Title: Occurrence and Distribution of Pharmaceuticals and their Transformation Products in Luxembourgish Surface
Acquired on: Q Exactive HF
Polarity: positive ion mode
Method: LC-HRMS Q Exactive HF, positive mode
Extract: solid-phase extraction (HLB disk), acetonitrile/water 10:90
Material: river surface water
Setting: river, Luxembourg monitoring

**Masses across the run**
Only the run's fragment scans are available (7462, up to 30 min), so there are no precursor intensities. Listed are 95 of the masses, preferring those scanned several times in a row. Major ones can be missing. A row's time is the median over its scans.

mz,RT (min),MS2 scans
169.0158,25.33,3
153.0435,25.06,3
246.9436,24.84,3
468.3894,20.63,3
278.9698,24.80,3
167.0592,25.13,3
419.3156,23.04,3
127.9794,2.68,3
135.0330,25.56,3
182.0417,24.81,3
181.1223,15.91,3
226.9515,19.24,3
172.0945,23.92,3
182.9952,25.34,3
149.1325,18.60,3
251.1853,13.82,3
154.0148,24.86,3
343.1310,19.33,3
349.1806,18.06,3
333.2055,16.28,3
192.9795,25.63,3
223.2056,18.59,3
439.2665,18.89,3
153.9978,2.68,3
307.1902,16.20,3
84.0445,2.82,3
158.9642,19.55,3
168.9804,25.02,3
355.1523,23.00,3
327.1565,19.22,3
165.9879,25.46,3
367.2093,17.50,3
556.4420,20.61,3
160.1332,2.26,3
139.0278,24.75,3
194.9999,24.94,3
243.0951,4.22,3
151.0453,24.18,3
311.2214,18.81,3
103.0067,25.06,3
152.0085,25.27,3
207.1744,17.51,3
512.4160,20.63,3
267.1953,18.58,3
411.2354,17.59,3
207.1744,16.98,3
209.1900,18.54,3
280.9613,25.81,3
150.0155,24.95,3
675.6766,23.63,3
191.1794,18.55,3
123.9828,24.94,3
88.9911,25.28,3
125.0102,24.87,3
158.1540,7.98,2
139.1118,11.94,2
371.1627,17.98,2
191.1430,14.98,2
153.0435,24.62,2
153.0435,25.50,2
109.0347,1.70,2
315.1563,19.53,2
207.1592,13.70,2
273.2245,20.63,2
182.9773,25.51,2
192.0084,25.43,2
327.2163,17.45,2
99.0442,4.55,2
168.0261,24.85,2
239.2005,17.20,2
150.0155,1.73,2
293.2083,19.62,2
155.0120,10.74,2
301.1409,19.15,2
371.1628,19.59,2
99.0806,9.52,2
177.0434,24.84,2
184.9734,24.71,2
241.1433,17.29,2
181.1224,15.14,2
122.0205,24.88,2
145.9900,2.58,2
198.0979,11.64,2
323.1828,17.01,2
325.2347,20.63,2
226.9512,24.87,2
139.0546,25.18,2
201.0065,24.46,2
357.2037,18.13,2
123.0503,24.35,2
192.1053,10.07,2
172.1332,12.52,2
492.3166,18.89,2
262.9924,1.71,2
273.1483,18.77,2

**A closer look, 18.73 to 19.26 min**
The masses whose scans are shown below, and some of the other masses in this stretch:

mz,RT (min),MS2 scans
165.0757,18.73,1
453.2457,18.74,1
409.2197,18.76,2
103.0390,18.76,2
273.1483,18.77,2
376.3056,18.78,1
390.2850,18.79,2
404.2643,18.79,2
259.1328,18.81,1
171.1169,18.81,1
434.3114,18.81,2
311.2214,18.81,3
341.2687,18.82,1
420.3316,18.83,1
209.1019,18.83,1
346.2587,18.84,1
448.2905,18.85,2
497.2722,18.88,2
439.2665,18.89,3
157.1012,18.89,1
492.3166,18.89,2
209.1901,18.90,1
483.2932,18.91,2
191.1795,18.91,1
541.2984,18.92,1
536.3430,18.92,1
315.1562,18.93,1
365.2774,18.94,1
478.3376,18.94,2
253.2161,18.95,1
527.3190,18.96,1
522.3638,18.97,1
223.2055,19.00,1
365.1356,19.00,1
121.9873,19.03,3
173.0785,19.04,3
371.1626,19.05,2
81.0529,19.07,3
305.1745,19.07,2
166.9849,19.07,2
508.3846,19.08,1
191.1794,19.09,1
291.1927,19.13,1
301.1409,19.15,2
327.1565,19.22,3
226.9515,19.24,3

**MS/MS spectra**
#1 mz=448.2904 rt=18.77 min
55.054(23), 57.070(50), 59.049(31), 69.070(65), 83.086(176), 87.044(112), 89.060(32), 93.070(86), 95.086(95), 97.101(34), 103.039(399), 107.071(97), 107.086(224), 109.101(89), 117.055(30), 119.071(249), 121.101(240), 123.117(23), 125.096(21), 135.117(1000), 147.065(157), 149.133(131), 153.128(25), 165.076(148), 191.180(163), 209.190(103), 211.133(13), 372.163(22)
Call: Likely formula C22H38O8 ([M+NH4]+, ion C22H42NO8+).
Peaks:
- m/z 209.190 C14H25O+
- m/z 191.180 C14H23+
- m/z 165.076 C6H13O5+
- m/z 149.133 C11H17+
- m/z 147.065 C6H11O4+
- m/z 135.117 C10H15+
- m/z 121.101 C9H13+
- m/z 119.071 C5H11O3+
- m/z 109.101 C8H13+
- m/z 107.086 C8H11+
- m/z 107.071 C4H11O3+
- m/z 103.039 C4H7O3+
- m/z 95.086 C7H11+
- m/z 93.070 C7H9+
- m/z 87.044 C4H7O2+
- m/z 83.086 C6H11+
- m/z 69.070 C5H9+
- m/z 57.070 C4H9+

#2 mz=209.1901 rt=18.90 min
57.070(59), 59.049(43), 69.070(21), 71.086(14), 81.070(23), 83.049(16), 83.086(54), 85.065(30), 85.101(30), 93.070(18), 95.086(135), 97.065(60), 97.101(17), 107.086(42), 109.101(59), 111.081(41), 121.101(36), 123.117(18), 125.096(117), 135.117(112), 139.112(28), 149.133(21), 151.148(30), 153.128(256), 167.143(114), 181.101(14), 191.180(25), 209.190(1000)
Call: Ion formula C14H25O+; adduct and structure open.
Peaks:
- m/z 209.190 precursor
- m/z 191.180 C14H23+ (loss of H2O)
- m/z 167.143 C11H19O+ (loss of C3H6)
- m/z 153.128 C10H17O+ (loss of C4H8)
- m/z 151.148 C11H19+ (loss of C3H6O)
- m/z 149.133 C11H17+ (loss of C3H8O)
- m/z 139.112 C9H15O+ (loss of C5H10)
- m/z 135.117 C10H15+ (loss of C4H10O)
- m/z 125.096 C8H13O+ (loss of C6H12)
- m/z 123.117 C9H15+ (loss of C5H10O)
- m/z 121.101 C9H13+ (loss of C5H12O)
- m/z 111.081 C7H11O+ (loss of C7H14)
- m/z 109.101 C8H13+
- m/z 107.086 C8H11+
- m/z 97.101 C7H13+
- m/z 97.065 C6H9O+
- m/z 95.086 C7H11+
- m/z 93.070 C7H9+
- m/z 85.101 C6H13+
- m/z 85.065 C5H9O+
- m/z 83.086 C6H11+
- m/z 83.049 C5H7O+
- m/z 81.070 C6H9+
- m/z 71.086 C5H11+
- m/z 69.070 C5H9+
- m/z 59.049 C3H7O+
- m/z 57.070 C4H9+

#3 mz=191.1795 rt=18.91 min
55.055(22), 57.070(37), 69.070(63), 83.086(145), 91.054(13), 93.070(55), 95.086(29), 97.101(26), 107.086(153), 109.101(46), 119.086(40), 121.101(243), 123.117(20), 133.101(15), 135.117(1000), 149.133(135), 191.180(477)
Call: Ion formula C14H23+; adduct and structure open.
Peaks:
- m/z 191.180 precursor
- m/z 149.133 C11H17+ (loss of C3H6)
- m/z 135.117 C10H15+ (loss of C4H8)
- m/z 121.101 C9H13+ (loss of C5H10)
- m/z 109.101 C8H13+ (loss of C6H10)
- m/z 107.086 C8H11+ (loss of C6H12)
- m/z 93.070 C7H9+ (loss of C7H14)
- m/z 83.086 C6H11+
- m/z 69.070 C5H9+

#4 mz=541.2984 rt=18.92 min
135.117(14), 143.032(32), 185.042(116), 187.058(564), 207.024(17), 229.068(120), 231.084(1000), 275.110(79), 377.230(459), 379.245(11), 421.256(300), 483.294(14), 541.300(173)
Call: Likely formula C26H46O10 ([M+Na]+, ion C26H46NaO10+). This ion alone may not settle the call.
Peaks:
- m/z 541.300 precursor
- m/z 421.256 C22H38NaO6+
- m/z 377.230 C20H34NaO5+
- m/z 275.110 C10H20NaO7+
- m/z 231.084 C8H16NaO6+
- m/z 229.068 C8H14NaO6+
- m/z 187.058 C6H12NaO5+
- m/z 185.042 C6H10NaO5+

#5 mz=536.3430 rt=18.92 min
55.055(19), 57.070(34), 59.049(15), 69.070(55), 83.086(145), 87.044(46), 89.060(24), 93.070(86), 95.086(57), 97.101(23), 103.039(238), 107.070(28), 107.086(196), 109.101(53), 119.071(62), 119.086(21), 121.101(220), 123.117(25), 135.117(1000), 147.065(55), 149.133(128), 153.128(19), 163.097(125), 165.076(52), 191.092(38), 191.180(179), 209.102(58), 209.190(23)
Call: Elutes with scan 4, and the two masses fit one molecule, C26H46O10, as [M+Na]+ there and [M+NH4]+ here. The ion is then C26H50NO10+.
Peaks:
- m/z 209.102 C8H17O6+
- m/z 191.180 C14H23+
- m/z 165.076 C6H13O5+
- m/z 163.097 C7H15O4+
- m/z 149.133 C11H17+
- m/z 147.065 C6H11O4+
- m/z 135.117 C10H15+
- m/z 121.101 C9H13+
- m/z 119.071 C5H11O3+
- m/z 109.101 C8H13+
- m/z 107.086 C8H11+
- m/z 103.039 C4H7O3+
- m/z 95.086 C7H11+
- m/z 93.070 C7H9+
- m/z 87.044 C4H7O2+
- m/z 83.086 C6H11+
- m/z 69.070 C5H9+

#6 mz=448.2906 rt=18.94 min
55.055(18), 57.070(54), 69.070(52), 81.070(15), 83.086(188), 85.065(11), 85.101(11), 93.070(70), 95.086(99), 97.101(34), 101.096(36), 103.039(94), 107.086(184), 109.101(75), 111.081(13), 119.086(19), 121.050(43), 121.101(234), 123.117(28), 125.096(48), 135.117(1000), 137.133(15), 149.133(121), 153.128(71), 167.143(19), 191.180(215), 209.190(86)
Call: Likely formula C22H38O8 ([M+NH4]+, ion C22H42NO8+).
Peaks:
- m/z 209.190 C14H25O+
- m/z 191.180 C14H23+
- m/z 153.128 C10H17O+
- m/z 149.133 C11H17+
- m/z 135.117 C10H15+
- m/z 125.096 C8H13O+
- m/z 121.101 C9H13+
- m/z 121.050 C4H9O4+
- m/z 109.101 C8H13+
- m/z 107.086 C8H11+
- m/z 103.039 C4H7O3+
- m/z 95.086 C7H11+
- m/z 93.070 C7H9+
- m/z 83.086 C6H11+
- m/z 69.070 C5H9+
- m/z 57.070 C4H9+

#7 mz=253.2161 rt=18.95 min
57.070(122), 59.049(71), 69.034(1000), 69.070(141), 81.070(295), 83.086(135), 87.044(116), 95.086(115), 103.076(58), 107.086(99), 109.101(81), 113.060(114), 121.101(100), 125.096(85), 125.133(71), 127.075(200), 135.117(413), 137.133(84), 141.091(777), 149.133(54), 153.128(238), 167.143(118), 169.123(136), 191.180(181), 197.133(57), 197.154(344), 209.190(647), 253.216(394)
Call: Ion formula C16H29O2+; adduct and structure open.
Peaks:
- m/z 253.216 precursor
- m/z 209.190 C14H25O+ (loss of C2H4O)
- m/z 197.154 C12H21O2+ (loss of C4H8)
- m/z 191.180 C14H23+ (loss of C2H6O2)
- m/z 169.123 C10H17O2+ (loss of C6H12)
- m/z 167.143 C11H19O+ (loss of C5H10O)
- m/z 153.128 C10H17O+
- m/z 149.133 C11H17+
- m/z 141.091 C8H13O2+
- m/z 137.133 C10H17+
- m/z 135.117 C10H15+
- m/z 127.075 C7H11O2+
- m/z 125.133 C9H17+
- m/z 125.096 C8H13O+
- m/z 121.101 C9H13+
- m/z 113.060 C6H9O2+
- m/z 109.101 C8H13+
- m/z 107.086 C8H11+
- m/z 103.076 C5H11O2+
- m/z 95.086 C7H11+
- m/z 87.044 C4H7O2+
- m/z 83.086 C6H11+
- m/z 81.070 C6H9+
- m/z 69.070 C5H9+
- m/z 69.034 C4H5O+
- m/z 59.049 C3H7O+
- m/z 57.070 C4H9+

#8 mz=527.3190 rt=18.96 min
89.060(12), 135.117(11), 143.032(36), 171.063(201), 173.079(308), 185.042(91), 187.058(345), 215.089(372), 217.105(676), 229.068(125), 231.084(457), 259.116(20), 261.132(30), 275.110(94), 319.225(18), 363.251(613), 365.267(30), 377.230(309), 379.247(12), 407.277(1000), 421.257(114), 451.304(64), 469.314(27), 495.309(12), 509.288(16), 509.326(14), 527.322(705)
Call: Likely formula C26H48O9 ([M+Na]+, ion C26H48NaO9+). This ion alone may not settle the call.
Peaks:
- m/z 527.322 precursor
- m/z 421.257 C22H38NaO6+
- m/z 407.277 C22H40NaO5+
- m/z 377.230 C20H34NaO5+
- m/z 363.251 C20H36NaO4+
- m/z 275.110 C10H20NaO7+
- m/z 231.084 C8H16NaO6+
- m/z 229.068 C8H14NaO6+
- m/z 217.105 C8H18NaO5+
- m/z 215.089 C8H16NaO5+
- m/z 187.058 C6H12NaO5+
- m/z 185.042 C6H10NaO5+
- m/z 173.079 C6H14NaO4+
- m/z 171.063 C6H12NaO4+

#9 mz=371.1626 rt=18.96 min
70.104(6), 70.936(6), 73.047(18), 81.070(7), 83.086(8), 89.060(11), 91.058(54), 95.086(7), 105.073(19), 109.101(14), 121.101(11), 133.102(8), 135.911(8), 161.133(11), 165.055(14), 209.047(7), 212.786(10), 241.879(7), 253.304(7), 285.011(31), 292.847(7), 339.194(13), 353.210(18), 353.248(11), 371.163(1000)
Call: Best ion formula, uncertain: C20H28KO4+. This ion alone may not settle the call.

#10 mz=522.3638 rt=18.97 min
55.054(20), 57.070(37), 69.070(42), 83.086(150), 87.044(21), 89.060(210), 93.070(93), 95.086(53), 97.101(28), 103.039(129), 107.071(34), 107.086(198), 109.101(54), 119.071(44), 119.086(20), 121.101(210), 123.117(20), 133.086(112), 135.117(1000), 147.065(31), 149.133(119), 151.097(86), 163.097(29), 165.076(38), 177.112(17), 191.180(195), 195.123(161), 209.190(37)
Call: Elutes with scan 8, and the two masses fit one molecule, C26H48O9, as [M+Na]+ there and [M+NH4]+ here. That would make the ion C26H52NO9+.
Peaks:
- m/z 195.123 C8H19O5+
- m/z 191.180 C14H23+
- m/z 151.097 C6H15O4+
- m/z 149.133 C11H17+
- m/z 135.117 C10H15+
- m/z 133.086 C6H13O3+
- m/z 121.101 C9H13+
- m/z 119.071 C5H11O3+
- m/z 109.101 C8H13+
- m/z 107.086 C8H11+
- m/z 103.039 C4H7O3+
- m/z 95.086 C7H11+
- m/z 93.070 C7H9+
- m/z 89.060 C4H9O2+
- m/z 83.086 C6H11+
- m/z 69.070 C5H9+

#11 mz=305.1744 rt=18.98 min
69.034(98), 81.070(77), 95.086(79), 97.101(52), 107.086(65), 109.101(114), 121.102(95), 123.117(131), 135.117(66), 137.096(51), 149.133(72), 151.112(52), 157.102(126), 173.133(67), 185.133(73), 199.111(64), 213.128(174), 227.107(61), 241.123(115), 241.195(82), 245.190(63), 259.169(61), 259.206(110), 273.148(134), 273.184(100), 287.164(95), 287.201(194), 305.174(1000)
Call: Ion formula C18H25O4+; adduct and structure open.
Peaks:
- m/z 305.174 precursor
- m/z 287.164 C18H23O3+ (loss of H2O)
- m/z 273.148 C17H21O3+ (loss of CH4O)
- m/z 259.169 C17H23O2+ (loss of CH2O2)
- m/z 241.123 C16H17O2+
- m/z 227.107 C15H15O2+
- m/z 213.128 C15H17O+ (loss of C3H8O3)
- m/z 199.111 C14H15O+
- m/z 185.133 C14H17+
- m/z 173.133 C13H17+
- m/z 157.102 C12H13+
- m/z 151.112 C10H15O+
- m/z 149.133 C11H17+
- m/z 137.096 C9H13O+
- m/z 135.117 C10H15+
- m/z 123.117 C9H15+
- m/z 121.102 C9H13+
- m/z 109.101 C8H13+
- m/z 107.086 C8H11+
- m/z 97.101 C7H13+
- m/z 95.086 C7H11+
- m/z 81.070 C6H9+
- m/z 69.034 C4H5O+

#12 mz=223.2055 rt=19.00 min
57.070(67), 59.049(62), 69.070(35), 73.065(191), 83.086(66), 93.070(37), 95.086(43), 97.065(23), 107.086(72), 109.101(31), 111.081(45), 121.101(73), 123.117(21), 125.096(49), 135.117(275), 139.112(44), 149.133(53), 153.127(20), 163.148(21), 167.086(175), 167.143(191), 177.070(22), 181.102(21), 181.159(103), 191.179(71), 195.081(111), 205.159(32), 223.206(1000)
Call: Likely formula C15H26O ([M+H]+, ion C15H27O+).
Peaks:
- m/z 223.206 precursor
- m/z 191.179 C14H23+ (loss of CH4O)
- m/z 181.159 C12H21O+ (loss of C3H6)
- m/z 167.143 C11H19O+ (loss of C4H8)
- m/z 163.148 C12H19+ (loss of C3H8O)
- m/z 153.127 C10H17O+ (loss of C5H10)
- m/z 149.133 C11H17+ (loss of C4H10O)
- m/z 139.112 C9H15O+ (loss of C6H12)
- m/z 135.117 C10H15+ (loss of C5H12O)
- m/z 125.096 C8H13O+ (loss of C7H14)
- m/z 123.117 C9H15+
- m/z 121.101 C9H13+
- m/z 111.081 C7H11O+
- m/z 109.101 C8H13+
- m/z 107.086 C8H11+
- m/z 97.065 C6H9O+
- m/z 95.086 C7H11+
- m/z 93.070 C7H9+
- m/z 83.086 C6H11+
- m/z 73.065 C4H9O+
- m/z 69.070 C5H9+
- m/z 59.049 C3H7O+
- m/z 57.070 C4H9+

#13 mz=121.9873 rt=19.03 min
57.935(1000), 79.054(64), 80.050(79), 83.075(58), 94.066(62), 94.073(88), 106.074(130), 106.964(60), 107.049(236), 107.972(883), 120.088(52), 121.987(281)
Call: Likely inorganic or metal-containing ion. This scan alone may not settle the call.

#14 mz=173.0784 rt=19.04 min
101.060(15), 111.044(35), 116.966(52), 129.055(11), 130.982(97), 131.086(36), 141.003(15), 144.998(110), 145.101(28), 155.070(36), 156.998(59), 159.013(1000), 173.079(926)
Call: Best ion formula, uncertain: C6H14NaO4+. This ion alone may not settle the call.

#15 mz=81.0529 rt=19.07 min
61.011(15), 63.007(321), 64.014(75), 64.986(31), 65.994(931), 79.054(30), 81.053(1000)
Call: Best ion formula, uncertain: C5H6N+. The selected precursor is its M+1 isotope peak.

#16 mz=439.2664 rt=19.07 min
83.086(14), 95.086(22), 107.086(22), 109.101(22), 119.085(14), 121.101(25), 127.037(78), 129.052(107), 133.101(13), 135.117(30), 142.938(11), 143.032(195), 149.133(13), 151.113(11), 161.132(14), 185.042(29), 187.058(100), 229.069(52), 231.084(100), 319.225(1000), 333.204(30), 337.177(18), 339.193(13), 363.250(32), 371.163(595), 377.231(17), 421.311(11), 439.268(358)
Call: Likely formula C22H40O7 ([M+Na]+, ion C22H40NaO7+).
Peaks:
- m/z 439.268 precursor
- m/z 319.225 C18H32NaO3+
- m/z 231.084 C8H16NaO6+
- m/z 229.069 C8H14NaO6+
- m/z 187.058 C6H12NaO5+
- m/z 143.032 C4H8NaO4+
- m/z 129.052 C4H10NaO3+
- m/z 127.037 C4H8NaO3+

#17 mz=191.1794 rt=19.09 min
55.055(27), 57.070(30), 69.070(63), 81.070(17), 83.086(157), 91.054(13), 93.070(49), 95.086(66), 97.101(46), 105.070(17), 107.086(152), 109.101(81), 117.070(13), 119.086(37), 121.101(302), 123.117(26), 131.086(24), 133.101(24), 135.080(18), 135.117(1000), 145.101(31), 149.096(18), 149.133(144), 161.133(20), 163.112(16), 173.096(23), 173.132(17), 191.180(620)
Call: Ion formula C14H23+; adduct and structure open.
Peaks:
- m/z 191.180 precursor
- m/z 149.133 C11H17+ (loss of C3H6)
- m/z 135.117 C10H15+ (loss of C4H8)
- m/z 121.101 C9H13+ (loss of C5H10)
- m/z 109.101 C8H13+ (loss of C6H10)
- m/z 107.086 C8H11+ (loss of C6H12)
- m/z 97.101 C7H13+ (loss of C7H10)
- m/z 95.086 C7H11+ (loss of C7H12)
- m/z 93.070 C7H9+ (loss of C7H14)
- m/z 83.086 C6H11+
- m/z 69.070 C5H9+

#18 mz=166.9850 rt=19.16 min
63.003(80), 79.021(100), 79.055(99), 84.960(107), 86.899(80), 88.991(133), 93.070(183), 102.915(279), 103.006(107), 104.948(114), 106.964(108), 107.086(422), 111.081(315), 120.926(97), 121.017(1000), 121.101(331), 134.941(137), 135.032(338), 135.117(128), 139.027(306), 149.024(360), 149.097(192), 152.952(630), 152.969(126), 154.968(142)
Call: Likely inorganic or metal-containing ion. This scan alone may not settle the call.

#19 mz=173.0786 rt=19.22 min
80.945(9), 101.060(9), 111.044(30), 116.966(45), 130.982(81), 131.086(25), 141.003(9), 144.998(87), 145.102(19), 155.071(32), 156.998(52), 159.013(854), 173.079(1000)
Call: Best ion formula, uncertain: C6H14NaO4+. This ion alone may not settle the call.

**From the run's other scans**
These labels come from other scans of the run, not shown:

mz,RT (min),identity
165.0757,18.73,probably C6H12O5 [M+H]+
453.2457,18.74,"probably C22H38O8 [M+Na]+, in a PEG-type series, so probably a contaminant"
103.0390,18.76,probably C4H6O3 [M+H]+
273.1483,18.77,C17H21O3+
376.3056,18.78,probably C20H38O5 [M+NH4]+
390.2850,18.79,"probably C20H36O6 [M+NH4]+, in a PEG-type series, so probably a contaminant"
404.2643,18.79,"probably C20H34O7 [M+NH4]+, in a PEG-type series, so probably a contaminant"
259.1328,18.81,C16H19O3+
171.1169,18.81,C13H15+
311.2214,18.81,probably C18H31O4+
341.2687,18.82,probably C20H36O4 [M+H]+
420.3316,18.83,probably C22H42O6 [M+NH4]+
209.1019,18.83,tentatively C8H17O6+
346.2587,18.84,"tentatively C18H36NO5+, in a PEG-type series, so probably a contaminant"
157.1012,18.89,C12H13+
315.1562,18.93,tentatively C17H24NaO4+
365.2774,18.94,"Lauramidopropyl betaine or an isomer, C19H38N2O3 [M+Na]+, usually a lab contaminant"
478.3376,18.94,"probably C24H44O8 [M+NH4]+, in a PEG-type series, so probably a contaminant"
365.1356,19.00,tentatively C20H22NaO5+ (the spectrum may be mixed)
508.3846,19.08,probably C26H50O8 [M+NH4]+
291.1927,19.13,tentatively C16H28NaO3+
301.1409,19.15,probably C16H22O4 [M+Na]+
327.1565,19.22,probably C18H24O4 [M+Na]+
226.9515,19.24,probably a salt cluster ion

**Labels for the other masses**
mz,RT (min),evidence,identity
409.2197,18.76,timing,"probably [M+Na]+ of the molecule that gives 404.2643 (C20H34O7), in a PEG-type series, so probably a contaminant"
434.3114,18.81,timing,probably [M+NH4]+ of the molecule that gives 439.2665 (C22H40O7)
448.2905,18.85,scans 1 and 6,"probably C22H38O8 [M+NH4]+, in a PEG-type series, so probably a contaminant"
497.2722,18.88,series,"likely an ethoxylated polymer, one of a series with steps of C2H4O"
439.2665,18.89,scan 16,probably C22H40O7 [M+Na]+
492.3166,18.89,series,"likely an ethoxylated polymer, one of a series with steps of C2H4O"
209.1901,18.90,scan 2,C14H25O+
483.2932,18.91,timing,"probably [M+Na]+ of the molecule that gives 478.3376 (C24H44O8), in a PEG-type series, so probably a contaminant"
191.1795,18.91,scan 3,C14H23+
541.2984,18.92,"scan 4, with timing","probably [M+Na]+ of the molecule that gives 536.3430 (C26H46O10), in a PEG-type series, so probably a contaminant"
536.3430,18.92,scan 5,"probably C26H46O10 [M+NH4]+, in a PEG-type series, so probably a contaminant"
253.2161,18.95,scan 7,C16H29O2+
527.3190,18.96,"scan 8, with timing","probably [M+Na]+ of the molecule that gives 522.3638 (C26H48O9), in a PEG-type series, so probably a contaminant"
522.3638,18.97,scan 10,"probably C26H48O9 [M+NH4]+, in a PEG-type series, so probably a contaminant"
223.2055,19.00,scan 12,probably C15H26O [M+H]+
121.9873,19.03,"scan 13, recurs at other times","probably an inorganic or metal-containing ion (perhaps background, or a peak's tail)"
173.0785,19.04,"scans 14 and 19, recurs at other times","tentatively C6H14NaO4+ (perhaps background, or a peak's tail)"
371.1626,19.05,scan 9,tentatively C20H28KO4+
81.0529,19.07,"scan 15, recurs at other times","perhaps an isotope peak of C5H6N+ (perhaps background, or a peak's tail)"
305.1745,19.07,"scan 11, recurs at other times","C18H25O4+ (perhaps background, or a peak's tail)"
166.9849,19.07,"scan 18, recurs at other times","probably an inorganic or metal-containing ion (perhaps background, or a peak's tail)"
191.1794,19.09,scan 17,C14H23+

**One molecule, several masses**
- At 18.79 min, 2 masses probably come from one molecule, C20H34O7, in a PEG-type series, so probably a contaminant: 404.2643 [M+NH4]+ and 409.2197 [M+Na]+.
- At 18.89 min, 2 masses probably come from one molecule, C22H40O7: 439.2665 [M+Na]+ and 434.3114 [M+NH4]+.
- At 18.92 min, 2 masses probably come from one molecule, C26H46O10, in a PEG-type series, so probably a contaminant: 536.3430 [M+NH4]+ and 541.2984 [M+Na]+.
- At 18.94 min, 2 masses probably come from one molecule, C24H44O8, in a PEG-type series, so probably a contaminant: 478.3376 [M+NH4]+ and 483.2932 [M+Na]+.
- At 18.97 min, 2 masses probably come from one molecule, C26H48O9, in a PEG-type series, so probably a contaminant: 522.3638 [M+NH4]+ and 527.3190 [M+Na]+.